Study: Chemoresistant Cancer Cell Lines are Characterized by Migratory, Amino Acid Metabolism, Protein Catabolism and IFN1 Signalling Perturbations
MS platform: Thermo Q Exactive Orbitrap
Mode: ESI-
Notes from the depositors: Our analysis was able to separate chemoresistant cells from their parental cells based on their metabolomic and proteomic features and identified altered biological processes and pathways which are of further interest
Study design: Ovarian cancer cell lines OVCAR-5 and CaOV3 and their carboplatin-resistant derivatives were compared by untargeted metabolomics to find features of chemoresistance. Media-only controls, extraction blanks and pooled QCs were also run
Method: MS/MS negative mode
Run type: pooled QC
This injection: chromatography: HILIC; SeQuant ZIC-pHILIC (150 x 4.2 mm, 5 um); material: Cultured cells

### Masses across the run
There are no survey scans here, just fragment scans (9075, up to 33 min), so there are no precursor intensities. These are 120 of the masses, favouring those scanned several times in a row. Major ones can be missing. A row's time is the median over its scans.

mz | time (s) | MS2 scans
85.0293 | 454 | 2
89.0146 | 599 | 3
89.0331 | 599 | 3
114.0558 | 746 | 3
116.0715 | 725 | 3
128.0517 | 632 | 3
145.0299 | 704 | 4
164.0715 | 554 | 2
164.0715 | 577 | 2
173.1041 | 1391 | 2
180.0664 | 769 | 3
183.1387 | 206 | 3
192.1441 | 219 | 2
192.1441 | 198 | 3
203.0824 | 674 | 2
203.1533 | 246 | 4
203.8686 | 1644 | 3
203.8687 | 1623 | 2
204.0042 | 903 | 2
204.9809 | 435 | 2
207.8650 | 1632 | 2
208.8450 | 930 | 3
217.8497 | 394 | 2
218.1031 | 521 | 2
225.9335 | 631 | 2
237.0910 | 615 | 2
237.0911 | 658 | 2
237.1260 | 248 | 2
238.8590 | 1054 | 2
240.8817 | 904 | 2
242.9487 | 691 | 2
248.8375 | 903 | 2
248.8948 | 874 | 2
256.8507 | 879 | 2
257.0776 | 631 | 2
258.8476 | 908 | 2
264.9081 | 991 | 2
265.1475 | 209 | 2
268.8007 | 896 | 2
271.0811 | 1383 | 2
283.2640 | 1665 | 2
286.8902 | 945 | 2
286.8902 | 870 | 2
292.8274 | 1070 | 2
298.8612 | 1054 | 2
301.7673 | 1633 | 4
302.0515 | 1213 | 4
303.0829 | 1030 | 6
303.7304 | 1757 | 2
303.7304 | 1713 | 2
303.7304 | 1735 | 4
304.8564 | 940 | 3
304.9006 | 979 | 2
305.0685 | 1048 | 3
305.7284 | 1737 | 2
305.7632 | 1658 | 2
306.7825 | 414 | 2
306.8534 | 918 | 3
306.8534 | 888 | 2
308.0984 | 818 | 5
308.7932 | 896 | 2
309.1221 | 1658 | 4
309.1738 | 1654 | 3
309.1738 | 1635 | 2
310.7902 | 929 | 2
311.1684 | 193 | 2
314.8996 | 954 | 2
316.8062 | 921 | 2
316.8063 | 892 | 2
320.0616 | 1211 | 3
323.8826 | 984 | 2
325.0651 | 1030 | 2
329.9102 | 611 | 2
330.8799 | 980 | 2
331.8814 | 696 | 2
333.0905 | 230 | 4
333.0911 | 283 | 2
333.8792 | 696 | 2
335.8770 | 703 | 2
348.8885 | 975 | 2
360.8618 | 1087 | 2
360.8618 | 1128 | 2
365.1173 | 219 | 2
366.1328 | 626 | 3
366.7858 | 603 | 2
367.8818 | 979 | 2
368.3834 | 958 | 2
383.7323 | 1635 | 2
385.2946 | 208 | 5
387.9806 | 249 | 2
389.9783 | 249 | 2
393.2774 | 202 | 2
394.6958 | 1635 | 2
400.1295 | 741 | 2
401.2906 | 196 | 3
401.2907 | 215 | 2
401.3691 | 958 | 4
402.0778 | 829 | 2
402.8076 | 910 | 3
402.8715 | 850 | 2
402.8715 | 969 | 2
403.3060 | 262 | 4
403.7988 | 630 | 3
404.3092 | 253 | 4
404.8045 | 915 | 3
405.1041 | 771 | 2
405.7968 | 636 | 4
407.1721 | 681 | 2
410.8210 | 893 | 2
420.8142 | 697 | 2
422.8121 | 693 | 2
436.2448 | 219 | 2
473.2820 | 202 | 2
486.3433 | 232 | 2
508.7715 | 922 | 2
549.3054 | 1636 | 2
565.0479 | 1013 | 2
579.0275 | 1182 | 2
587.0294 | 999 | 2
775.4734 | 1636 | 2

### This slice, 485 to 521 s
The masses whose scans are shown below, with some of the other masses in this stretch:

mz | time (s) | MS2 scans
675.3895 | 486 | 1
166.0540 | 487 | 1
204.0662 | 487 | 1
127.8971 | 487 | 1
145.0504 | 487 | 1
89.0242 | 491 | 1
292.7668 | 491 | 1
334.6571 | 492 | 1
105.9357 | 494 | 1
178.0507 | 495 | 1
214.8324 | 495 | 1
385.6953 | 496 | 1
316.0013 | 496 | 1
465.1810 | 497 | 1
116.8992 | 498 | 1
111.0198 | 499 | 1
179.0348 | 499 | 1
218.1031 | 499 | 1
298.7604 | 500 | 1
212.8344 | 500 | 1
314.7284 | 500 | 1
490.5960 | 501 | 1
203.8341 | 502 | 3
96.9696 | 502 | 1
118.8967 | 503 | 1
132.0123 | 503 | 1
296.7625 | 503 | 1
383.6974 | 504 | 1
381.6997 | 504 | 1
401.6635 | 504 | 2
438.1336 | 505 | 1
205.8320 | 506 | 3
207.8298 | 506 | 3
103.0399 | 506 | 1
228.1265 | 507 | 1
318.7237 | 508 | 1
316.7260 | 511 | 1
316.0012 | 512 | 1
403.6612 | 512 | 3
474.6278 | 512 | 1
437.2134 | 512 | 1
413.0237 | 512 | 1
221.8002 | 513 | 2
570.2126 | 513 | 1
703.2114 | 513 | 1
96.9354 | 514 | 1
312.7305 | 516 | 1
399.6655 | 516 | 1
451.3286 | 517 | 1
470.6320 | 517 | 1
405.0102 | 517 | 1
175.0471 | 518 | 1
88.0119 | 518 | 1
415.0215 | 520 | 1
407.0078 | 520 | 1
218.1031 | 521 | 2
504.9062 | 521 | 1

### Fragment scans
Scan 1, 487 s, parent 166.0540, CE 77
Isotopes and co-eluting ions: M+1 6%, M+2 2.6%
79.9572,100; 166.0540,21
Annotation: Likely formula C5H13NO3S ([M-H]-, ion C5H12NO3S-). (p = 0.99) Likely class: Organic sulfonic acids and derivatives.

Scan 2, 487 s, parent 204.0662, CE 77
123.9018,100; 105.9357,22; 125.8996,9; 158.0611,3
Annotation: Best ion formula, uncertain: C11H10NO3-. This spectrum alone may not be enough to confirm it. Much of the strong signal is not assigned to this ion. The spectrum may be mixed.

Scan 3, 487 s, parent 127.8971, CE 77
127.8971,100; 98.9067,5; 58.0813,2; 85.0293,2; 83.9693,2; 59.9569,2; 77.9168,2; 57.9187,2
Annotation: Reads as inorganic or metal-containing ion. (p = 0.65)

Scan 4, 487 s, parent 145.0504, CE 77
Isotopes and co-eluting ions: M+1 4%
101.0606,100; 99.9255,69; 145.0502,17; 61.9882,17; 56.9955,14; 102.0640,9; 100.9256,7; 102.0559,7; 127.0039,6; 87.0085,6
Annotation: Ion formula C6H9O4-; adduct and structure open. (p = 1.00).
Fragment ions:
- 87.0085: C3H3O3- loss of C3H6O
- 101.0606: C5H9O2- loss of CO2
- 145.0502: C6H9O4- precursor

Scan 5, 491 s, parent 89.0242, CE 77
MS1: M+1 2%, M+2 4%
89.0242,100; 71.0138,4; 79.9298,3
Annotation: Likely formula C3H6O3 ([M-H]-, ion C3H5O3-). (p = 0.92).
Fragment ions:
- 71.0138: C3H3O2- loss of H2O
- 89.0242: C3H5O3- precursor
Chance of each structure for C3H6O3 [M-H]-:
- Lactic acid, CC(O)C(=O)O: 0.16
- Glyceraldehyde, O=CC(O)CO: 0.12
- 3,3-dihydroxypropanal, O=CCC(O)O: 0.06
- other: 0.66

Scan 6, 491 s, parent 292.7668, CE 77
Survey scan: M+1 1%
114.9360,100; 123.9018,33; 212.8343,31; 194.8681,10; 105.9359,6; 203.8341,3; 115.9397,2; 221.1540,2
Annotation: Reads as inorganic or metal-containing ion. (p = 0.80)

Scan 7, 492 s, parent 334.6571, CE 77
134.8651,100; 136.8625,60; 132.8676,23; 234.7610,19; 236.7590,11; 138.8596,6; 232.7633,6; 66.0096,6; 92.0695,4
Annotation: Reads as inorganic or metal-containing ion. (p = 0.80)

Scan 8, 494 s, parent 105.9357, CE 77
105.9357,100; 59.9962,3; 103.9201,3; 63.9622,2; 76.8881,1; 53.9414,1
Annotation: Reads as inorganic or metal-containing ion. (p = 0.65)

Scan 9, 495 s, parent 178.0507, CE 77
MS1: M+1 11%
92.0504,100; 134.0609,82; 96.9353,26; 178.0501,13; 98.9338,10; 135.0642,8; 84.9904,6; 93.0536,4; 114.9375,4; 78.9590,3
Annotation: Neutral losses: CO2 to 134.0609, C3H2O3 to 92.0504. Ranked ion formulas (unconfirmed): C9H8NO3-, score 0.95. Under C9H8NO3-: fragment formulas: 134.0609 C8H8NO-, 92.0504 C6H6N-. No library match.

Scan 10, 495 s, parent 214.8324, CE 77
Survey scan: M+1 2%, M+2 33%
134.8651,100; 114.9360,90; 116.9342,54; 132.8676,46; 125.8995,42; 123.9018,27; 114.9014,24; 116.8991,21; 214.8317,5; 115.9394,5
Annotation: Reads as inorganic or metal-containing ion. (p = 0.80)

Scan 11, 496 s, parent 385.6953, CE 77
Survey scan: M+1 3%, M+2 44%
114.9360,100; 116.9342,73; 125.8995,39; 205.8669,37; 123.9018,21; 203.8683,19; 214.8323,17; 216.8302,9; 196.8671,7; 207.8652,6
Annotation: Reads as inorganic or metal-containing ion. (p = 0.80)

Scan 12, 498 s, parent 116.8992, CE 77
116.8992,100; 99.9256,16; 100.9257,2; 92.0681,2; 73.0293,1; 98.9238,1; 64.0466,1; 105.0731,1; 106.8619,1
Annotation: Reads as inorganic or metal-containing ion. (p = 0.80)

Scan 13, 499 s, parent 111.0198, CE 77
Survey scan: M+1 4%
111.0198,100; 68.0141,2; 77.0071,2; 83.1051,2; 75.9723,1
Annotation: Likely formula C4H4N2O2 ([M-H]-, ion C4H3N2O2-).

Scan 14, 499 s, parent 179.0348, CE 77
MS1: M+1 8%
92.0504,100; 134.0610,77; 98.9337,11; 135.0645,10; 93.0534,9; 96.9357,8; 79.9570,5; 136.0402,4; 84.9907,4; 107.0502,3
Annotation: Likely formula C9H8O4 ([M-H]-, ion C9H7O4-). Much of the strong signal is not assigned to this ion.

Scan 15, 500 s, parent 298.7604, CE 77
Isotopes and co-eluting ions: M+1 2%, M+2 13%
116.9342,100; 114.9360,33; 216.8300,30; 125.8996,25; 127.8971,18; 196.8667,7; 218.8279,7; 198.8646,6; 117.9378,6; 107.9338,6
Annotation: Reads as inorganic or metal-containing ion. (p = 0.80)

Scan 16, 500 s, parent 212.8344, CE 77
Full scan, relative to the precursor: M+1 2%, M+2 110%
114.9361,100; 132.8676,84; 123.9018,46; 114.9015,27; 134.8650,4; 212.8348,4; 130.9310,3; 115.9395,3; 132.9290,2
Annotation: Reads as inorganic or metal-containing ion. (p = 0.80)

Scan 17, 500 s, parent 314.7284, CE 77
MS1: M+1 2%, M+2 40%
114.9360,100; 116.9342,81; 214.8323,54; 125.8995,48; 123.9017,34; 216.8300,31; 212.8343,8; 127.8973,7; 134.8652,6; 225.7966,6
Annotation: Reads as inorganic or metal-containing ion. (p = 0.80)

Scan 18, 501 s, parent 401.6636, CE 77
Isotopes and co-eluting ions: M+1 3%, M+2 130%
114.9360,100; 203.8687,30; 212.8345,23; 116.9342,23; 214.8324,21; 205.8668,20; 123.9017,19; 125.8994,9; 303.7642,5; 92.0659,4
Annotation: Reads as inorganic or metal-containing ion. (p = 0.80)

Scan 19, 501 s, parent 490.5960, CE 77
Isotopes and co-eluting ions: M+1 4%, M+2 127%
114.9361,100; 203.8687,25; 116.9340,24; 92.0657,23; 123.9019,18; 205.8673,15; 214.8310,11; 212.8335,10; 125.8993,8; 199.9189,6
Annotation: Reads as inorganic or metal-containing ion. (p = 0.80)

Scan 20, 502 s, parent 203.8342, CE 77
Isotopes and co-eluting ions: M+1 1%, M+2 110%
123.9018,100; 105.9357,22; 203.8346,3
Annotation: Reads as inorganic or metal-containing ion. (p = 0.80)

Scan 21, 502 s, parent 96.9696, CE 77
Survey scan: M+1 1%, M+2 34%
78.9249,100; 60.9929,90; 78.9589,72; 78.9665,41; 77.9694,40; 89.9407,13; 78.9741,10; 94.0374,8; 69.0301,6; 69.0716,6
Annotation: Neutral losses: H2O to 78.9589, HCl to 60.9929. Formula: undetermined. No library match.

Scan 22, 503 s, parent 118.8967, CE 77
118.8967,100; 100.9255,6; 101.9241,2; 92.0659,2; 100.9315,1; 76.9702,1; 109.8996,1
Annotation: Reads as inorganic or metal-containing ion. (p = 0.80)

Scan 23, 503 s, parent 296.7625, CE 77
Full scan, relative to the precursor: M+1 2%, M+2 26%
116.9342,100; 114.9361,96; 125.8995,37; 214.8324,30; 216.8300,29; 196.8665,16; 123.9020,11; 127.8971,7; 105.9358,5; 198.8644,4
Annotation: Reads as inorganic or metal-containing ion. (p = 0.80)

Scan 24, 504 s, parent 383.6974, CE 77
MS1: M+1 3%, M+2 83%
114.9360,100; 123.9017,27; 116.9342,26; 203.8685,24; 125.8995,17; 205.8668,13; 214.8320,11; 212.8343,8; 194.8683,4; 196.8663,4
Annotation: Reads as inorganic or metal-containing ion. (p = 0.80)

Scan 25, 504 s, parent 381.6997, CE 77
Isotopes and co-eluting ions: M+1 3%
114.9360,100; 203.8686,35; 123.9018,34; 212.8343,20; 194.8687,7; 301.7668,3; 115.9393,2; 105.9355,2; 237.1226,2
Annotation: Reads as inorganic or metal-containing ion. (p = 0.80)

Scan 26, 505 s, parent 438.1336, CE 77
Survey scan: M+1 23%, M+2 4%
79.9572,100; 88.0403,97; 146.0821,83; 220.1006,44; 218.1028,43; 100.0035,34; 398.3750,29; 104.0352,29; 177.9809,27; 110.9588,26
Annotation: Best formula C19H25N3O7S as [M-H]-; not identified further.
Fragment ions:
- 88.0403: C3H6NO2-
- 100.0035: C3H2NO3-
- 104.0352: C3H6NO3-
- 146.0821: C6H12NO3-
- 177.9809: C4H4NO5S-
- 218.1028: C9H16NO5-
- 220.1006: C9H18NO3S-

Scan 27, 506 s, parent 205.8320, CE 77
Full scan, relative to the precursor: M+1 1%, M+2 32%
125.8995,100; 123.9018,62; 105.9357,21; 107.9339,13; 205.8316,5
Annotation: Reads as inorganic or metal-containing ion. (p = 0.80)

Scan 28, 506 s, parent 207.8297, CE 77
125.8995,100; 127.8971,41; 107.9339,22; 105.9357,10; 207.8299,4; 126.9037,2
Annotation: Reads as inorganic or metal-containing ion. (p = 0.80)

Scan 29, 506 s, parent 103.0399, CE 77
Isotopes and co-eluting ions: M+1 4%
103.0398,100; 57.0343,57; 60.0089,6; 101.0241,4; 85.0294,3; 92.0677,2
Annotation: Ion formula C4H7O3-; adduct and structure open. (p = 1.00).
Fragment ions:
- 57.0343: C3H5O- loss of CH2O2
- 85.0294: C4H5O2- loss of H2O
- 103.0398: C4H7O3- precursor

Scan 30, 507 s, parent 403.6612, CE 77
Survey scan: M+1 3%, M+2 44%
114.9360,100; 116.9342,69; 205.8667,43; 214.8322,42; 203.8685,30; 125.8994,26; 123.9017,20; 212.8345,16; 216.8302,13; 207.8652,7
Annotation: Reads as inorganic or metal-containing ion. (p = 0.80)

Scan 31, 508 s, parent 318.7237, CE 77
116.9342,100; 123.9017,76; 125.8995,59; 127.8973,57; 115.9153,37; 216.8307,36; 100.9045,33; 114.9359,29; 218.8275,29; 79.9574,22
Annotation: Reads as inorganic or metal-containing ion. (p = 0.80)

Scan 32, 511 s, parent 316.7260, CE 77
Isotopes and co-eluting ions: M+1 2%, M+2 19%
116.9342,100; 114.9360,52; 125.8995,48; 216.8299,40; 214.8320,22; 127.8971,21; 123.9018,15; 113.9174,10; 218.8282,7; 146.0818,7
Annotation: Reads as inorganic or metal-containing ion. (p = 0.80)

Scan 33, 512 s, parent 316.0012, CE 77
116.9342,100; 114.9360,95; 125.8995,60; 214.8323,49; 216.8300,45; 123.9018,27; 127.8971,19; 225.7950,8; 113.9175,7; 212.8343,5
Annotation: Reads as inorganic or metal-containing ion. (p = 0.80) The spectrum may be mixed.

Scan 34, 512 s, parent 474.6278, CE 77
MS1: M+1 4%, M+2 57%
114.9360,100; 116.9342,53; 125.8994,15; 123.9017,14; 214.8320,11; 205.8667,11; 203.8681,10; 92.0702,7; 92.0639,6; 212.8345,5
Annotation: Reads as inorganic or metal-containing ion. (p = 0.80)

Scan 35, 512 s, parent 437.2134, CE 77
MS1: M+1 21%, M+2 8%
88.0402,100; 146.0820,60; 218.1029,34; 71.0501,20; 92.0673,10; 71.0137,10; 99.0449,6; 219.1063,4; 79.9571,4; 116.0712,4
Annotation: Ion formula C18H33N2O10-; adduct and structure open. (p = 1.00). Likely class: Organooxygen compounds.
Fragment ions:
- 71.0137: C3H3O2-
- 71.0501: C4H7O-
- 88.0402: C3H6NO2-
- 99.0449: C5H7O2-
- 146.0820: C6H12NO3-
- 218.1029: C9H16NO5-

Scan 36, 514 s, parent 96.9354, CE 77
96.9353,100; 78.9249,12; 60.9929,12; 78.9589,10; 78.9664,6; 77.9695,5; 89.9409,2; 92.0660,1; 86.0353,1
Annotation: Reads as inorganic or metal-containing ion. (p = 0.80) The spectrum may be mixed.

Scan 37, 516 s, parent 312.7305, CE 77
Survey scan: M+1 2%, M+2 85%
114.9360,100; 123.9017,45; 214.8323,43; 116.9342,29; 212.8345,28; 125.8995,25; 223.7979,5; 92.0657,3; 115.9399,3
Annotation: Reads as inorganic or metal-containing ion. (p = 0.80)

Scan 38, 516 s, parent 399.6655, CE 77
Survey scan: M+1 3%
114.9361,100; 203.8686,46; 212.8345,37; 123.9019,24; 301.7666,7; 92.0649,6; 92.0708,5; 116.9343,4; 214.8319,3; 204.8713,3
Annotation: Reads as inorganic or metal-containing ion. (p = 0.80)

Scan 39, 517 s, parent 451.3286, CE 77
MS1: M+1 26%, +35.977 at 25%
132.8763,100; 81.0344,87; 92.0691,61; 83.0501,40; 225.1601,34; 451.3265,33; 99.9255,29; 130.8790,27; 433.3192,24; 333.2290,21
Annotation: Formula: undetermined. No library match.

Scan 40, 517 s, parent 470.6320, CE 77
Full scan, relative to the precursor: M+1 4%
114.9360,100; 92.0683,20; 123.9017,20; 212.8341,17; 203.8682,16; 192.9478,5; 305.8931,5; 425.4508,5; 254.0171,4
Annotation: Reads as inorganic or metal-containing ion. (p = 0.80)

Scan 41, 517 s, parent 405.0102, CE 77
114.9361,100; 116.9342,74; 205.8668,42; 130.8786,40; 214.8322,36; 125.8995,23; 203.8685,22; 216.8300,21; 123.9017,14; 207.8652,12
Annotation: Reads as inorganic or metal-containing ion. (p = 0.65) The spectrum may be mixed.

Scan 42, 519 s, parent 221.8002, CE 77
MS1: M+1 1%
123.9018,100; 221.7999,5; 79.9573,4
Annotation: Reads as inorganic or metal-containing ion. (p = 0.80)

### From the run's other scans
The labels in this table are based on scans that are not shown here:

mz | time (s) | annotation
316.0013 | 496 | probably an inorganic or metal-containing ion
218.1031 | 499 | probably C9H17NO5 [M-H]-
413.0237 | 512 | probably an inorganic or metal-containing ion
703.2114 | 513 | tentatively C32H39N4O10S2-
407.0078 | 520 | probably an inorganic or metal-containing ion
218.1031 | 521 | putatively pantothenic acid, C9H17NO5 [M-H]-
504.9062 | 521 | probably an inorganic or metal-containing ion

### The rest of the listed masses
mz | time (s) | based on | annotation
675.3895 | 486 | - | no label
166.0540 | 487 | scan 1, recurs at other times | probably C5H13NO3S [M-H]- (perhaps background, or a peak's tail)
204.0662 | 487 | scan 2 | tentatively C11H10NO3- (the spectrum may be mixed)
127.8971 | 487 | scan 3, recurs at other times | probably an inorganic or metal-containing ion (perhaps background, or a peak's tail)
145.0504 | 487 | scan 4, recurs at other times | C6H9O4- (perhaps background, or a peak's tail)
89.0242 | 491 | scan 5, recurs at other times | probably C3H6O3 [M-H]- (perhaps background, or a peak's tail)
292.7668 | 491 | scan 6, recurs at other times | probably an inorganic or metal-containing ion (perhaps background, or a peak's tail)
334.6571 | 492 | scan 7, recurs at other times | probably an inorganic or metal-containing ion (perhaps background, or a peak's tail)
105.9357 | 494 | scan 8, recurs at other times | probably an inorganic or metal-containing ion (perhaps background, or a peak's tail)
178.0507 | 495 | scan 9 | no label
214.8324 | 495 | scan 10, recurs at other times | probably an inorganic or metal-containing ion (perhaps background, or a peak's tail)
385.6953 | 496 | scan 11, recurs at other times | probably an inorganic or metal-containing ion (perhaps background, or a peak's tail)
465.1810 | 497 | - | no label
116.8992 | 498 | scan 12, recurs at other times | probably an inorganic or metal-containing ion (perhaps background, or a peak's tail)
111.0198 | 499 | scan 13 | probably C4H4N2O2 [M-H]-
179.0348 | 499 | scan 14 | probably C9H8O4 [M-H]- (the spectrum may be mixed)
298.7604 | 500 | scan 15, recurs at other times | probably an inorganic or metal-containing ion (perhaps background, or a peak's tail)
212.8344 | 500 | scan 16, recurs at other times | probably an inorganic or metal-containing ion (perhaps background, or a peak's tail)
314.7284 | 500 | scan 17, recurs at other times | probably an inorganic or metal-containing ion (perhaps background, or a peak's tail)
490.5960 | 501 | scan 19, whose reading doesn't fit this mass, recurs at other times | no label (perhaps background, or a peak's tail)
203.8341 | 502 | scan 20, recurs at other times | probably an inorganic or metal-containing ion (perhaps background, or a peak's tail)
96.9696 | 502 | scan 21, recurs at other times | no label (perhaps background, or a peak's tail)
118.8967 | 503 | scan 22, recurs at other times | probably an inorganic or metal-containing ion (perhaps background, or a peak's tail)
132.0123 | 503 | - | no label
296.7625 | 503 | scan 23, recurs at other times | probably an inorganic or metal-containing ion (perhaps background, or a peak's tail)
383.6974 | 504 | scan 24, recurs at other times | probably an inorganic or metal-containing ion (perhaps background, or a peak's tail)
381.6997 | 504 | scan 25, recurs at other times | probably an inorganic or metal-containing ion (perhaps background, or a peak's tail)
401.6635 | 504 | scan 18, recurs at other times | probably an inorganic or metal-containing ion (perhaps background, or a peak's tail)
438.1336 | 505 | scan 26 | probably C19H25N3O7S [M-H]-
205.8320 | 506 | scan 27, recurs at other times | probably an inorganic or metal-containing ion (perhaps background, or a peak's tail)
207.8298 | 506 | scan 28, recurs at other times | probably an inorganic or metal-containing ion (perhaps background, or a peak's tail)
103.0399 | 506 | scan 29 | C4H7O3-
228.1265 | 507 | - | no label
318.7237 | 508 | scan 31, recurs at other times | probably an inorganic or metal-containing ion (perhaps background, or a peak's tail)
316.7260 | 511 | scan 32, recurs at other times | probably an inorganic or metal-containing ion (perhaps background, or a peak's tail)
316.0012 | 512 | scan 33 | probably an inorganic or metal-containing ion
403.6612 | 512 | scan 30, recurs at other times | probably an inorganic or metal-containing ion (perhaps background, or a peak's tail)
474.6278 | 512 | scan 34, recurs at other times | probably an inorganic or metal-containing ion (perhaps background, or a peak's tail)
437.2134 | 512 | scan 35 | C18H33N2O10-
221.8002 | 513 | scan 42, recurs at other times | probably an inorganic or metal-containing ion (perhaps background, or a peak's tail)
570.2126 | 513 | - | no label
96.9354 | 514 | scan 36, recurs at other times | probably an inorganic or metal-containing ion (perhaps background, or a peak's tail)
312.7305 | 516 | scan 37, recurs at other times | probably an inorganic or metal-containing ion (perhaps background, or a peak's tail)
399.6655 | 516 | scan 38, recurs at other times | probably an inorganic or metal-containing ion (perhaps background, or a peak's tail)
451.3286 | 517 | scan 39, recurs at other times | no label (perhaps background, or a peak's tail)
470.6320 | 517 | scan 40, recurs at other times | probably an inorganic or metal-containing ion (perhaps background, or a peak's tail)
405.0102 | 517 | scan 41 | probably an inorganic or metal-containing ion
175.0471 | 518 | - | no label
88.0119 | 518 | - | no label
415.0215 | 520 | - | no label